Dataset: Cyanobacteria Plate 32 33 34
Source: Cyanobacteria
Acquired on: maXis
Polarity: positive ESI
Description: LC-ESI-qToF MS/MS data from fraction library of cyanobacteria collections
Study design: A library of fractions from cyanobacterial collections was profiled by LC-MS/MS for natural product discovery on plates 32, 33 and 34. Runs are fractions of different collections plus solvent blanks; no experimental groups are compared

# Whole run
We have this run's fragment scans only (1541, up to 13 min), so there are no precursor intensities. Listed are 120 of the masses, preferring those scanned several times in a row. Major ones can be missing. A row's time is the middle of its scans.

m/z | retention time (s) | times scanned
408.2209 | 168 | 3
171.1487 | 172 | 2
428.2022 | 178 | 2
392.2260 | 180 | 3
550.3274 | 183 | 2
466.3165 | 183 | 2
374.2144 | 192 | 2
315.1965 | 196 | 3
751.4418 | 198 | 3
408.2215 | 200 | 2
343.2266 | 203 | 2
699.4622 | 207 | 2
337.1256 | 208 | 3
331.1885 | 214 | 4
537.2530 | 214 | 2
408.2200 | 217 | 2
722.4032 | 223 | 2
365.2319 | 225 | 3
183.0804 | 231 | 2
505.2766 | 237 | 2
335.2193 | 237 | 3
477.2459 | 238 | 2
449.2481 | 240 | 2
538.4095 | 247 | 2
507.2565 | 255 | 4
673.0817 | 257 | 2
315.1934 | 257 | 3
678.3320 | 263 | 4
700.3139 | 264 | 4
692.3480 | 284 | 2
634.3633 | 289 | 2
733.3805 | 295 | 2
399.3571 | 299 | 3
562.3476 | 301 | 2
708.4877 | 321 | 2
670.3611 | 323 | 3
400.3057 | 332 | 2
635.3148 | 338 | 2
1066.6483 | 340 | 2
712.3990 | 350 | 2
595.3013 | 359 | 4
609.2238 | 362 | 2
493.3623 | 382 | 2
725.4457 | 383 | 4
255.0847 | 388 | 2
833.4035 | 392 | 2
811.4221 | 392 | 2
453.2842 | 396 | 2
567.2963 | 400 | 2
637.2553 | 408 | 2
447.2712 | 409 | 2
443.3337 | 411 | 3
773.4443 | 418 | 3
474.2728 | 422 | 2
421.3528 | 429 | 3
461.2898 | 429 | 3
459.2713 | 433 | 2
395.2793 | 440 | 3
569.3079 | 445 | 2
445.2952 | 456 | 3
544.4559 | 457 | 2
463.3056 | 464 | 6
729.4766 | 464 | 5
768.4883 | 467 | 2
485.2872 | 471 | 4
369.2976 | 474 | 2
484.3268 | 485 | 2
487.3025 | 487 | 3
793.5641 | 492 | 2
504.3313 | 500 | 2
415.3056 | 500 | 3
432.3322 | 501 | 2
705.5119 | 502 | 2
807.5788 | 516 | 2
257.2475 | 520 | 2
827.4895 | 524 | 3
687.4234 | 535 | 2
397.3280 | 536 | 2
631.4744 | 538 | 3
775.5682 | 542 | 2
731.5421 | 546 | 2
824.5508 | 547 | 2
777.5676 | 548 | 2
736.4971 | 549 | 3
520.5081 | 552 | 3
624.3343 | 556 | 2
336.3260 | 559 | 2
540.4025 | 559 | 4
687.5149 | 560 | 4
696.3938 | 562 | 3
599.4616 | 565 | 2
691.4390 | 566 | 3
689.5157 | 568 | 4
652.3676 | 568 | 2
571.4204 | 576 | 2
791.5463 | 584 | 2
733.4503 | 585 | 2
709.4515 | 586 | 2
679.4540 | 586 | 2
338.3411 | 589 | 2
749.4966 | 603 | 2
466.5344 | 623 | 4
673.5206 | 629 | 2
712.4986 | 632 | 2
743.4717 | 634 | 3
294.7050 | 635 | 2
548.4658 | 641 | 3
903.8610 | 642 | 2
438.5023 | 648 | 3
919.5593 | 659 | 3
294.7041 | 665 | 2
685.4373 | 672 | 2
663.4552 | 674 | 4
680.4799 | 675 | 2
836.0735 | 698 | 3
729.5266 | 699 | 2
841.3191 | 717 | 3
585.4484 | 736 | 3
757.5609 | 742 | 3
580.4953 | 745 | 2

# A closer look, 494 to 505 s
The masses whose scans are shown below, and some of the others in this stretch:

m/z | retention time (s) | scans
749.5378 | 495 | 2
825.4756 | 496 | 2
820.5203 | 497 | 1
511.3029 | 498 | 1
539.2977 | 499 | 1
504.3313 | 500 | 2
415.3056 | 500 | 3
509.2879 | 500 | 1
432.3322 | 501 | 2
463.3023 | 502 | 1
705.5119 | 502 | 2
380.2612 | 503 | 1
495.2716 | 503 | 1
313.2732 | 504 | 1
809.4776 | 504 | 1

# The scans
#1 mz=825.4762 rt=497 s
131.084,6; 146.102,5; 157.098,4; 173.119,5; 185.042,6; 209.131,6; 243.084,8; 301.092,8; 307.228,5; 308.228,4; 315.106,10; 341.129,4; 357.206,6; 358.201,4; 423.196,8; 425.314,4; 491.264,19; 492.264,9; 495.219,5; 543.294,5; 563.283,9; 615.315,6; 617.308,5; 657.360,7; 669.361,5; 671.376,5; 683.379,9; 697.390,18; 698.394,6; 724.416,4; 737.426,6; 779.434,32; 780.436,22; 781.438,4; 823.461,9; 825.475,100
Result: Mass differences fit C2H6O to 779.434. No formula scored well. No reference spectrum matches.

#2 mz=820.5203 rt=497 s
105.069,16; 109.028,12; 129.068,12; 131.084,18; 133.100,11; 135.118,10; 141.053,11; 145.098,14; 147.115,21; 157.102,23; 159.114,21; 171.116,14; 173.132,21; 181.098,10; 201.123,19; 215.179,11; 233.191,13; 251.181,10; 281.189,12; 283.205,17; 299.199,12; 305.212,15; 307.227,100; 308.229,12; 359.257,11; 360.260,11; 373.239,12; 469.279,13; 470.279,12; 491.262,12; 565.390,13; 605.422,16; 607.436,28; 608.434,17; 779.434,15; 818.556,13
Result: Best ion formula, uncertain: C45H74NO12+.

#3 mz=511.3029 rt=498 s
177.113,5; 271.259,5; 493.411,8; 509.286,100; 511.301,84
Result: Best ion formula, uncertain: C29H44NaO6+.

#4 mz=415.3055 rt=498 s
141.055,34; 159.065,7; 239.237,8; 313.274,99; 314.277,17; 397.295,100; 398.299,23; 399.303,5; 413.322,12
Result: Mass differences fit H2O to 397.295. Best ion formula, uncertain: C23H43O6+.

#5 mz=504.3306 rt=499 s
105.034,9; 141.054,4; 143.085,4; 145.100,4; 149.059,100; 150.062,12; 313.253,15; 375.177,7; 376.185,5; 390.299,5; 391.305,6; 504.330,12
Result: Composition C29H46NO6+; not identified further. This scan alone may not settle the call.

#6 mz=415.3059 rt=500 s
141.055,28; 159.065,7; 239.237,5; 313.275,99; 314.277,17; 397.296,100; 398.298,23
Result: Mass differences fit H2O to 397.296. Peaks explained: 397.296 C23H41O5+, 313.275 C19H37O3+, 239.237 C16H31O+, 159.065 C7H11O4+, 141.055 C7H9O3+. Best ion formula, uncertain: C23H43O6+.

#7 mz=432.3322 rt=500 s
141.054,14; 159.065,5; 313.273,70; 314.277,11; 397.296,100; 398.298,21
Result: Mass differences fit H2O + NH3 to 397.296. Assigned product ions: 397.296 C23H41O5+, 313.273 C19H37O3+, 159.065 C7H11O4+, 141.054 C7H9O3+. Best ion formula, uncertain: C23H46NO6+.

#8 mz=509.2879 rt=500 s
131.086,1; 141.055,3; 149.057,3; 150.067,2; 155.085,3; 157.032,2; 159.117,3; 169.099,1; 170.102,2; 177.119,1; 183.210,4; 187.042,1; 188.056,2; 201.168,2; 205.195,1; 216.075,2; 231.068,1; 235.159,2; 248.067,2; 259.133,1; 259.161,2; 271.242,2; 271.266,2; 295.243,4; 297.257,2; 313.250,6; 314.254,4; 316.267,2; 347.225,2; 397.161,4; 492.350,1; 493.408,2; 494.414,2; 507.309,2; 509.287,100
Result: Composition C29H42NaO6+; not identified further. Another ion of the same compound would help confirm this.

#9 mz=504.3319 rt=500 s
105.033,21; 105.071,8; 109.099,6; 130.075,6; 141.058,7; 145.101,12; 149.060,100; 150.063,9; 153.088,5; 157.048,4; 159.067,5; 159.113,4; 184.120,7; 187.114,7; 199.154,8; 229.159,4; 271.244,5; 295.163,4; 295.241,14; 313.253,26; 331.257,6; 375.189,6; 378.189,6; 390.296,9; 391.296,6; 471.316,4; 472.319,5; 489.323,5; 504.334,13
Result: Assigned product ions: 313.253 C22H33O+, 149.060 C9H9O2+. Best ion formula, uncertain: C29H46NO6+.

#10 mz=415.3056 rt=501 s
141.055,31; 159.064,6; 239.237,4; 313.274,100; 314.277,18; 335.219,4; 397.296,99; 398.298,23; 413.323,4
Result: Mass differences fit H2O to 397.296. Fragment formulas: 397.296 C23H41O5+, 335.219 C20H31O4+, 313.274 C19H37O3+, 239.237 C16H31O+, 159.064 C7H11O4+, 141.055 C7H9O3+. Best ion formula, uncertain: C23H43O6+.

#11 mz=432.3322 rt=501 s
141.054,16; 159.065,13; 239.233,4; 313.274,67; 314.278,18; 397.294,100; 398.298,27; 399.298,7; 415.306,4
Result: Mass differences fit H2O + NH3 to 397.294. Best ion formula, uncertain: C23H46NO6+.

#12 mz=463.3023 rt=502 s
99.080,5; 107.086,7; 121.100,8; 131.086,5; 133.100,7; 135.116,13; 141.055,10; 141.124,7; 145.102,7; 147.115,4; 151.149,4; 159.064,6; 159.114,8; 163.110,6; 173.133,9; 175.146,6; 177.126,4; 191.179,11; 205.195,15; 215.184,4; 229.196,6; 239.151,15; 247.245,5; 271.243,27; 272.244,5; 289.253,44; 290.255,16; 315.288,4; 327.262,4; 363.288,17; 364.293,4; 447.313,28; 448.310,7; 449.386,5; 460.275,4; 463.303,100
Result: Small ions: 173.133 C13H17+, 151.149 C11H19+, 135.116 C10H15+, 131.086 C10H11+, 107.086 C8H11+. No formula scored well. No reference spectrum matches.

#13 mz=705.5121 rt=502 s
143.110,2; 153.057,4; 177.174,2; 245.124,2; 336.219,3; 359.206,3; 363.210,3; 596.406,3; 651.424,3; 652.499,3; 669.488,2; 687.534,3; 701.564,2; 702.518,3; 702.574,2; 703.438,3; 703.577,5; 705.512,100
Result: Mass differences fit 2 H2O to 669.488. Best ion formula, uncertain: C36H74NaO11+. Another ion of the same compound would help confirm this.

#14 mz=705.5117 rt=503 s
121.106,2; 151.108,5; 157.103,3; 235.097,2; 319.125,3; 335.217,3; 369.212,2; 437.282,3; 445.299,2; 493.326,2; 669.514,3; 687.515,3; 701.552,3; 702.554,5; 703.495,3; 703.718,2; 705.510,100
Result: Best ion formula, uncertain: C36H74NaO11+. Another ion of the same compound would help confirm this.

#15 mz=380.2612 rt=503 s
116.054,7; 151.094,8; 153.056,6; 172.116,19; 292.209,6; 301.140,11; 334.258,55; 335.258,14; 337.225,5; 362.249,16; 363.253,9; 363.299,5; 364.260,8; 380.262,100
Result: Mass differences fit H2O to 362.249. Ranked ion formulas (unconfirmed): C22H38NO2S+, score 0.14. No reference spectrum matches.

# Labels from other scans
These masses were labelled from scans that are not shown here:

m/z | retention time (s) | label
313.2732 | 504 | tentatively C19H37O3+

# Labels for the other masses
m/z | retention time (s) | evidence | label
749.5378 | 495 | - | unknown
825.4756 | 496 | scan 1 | unknown
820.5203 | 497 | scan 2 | tentatively C45H74NO12+
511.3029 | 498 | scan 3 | tentatively C29H44NaO6+
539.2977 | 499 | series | probably an ethoxylated polymer, one of a series 44.026 Da apart in neutral mass
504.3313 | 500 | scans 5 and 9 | probably C29H46NO6+, in a PEG-type series, so probably a contaminant
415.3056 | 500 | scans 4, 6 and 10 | tentatively C23H43O6+
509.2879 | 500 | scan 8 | probably C29H42NaO6+
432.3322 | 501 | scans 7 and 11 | tentatively C23H46NO6+
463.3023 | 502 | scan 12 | unknown
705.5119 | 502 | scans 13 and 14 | tentatively C36H74NaO11+
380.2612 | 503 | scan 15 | unknown
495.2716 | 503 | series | probably an ethoxylated polymer, one of a series 44.026 Da apart in neutral mass
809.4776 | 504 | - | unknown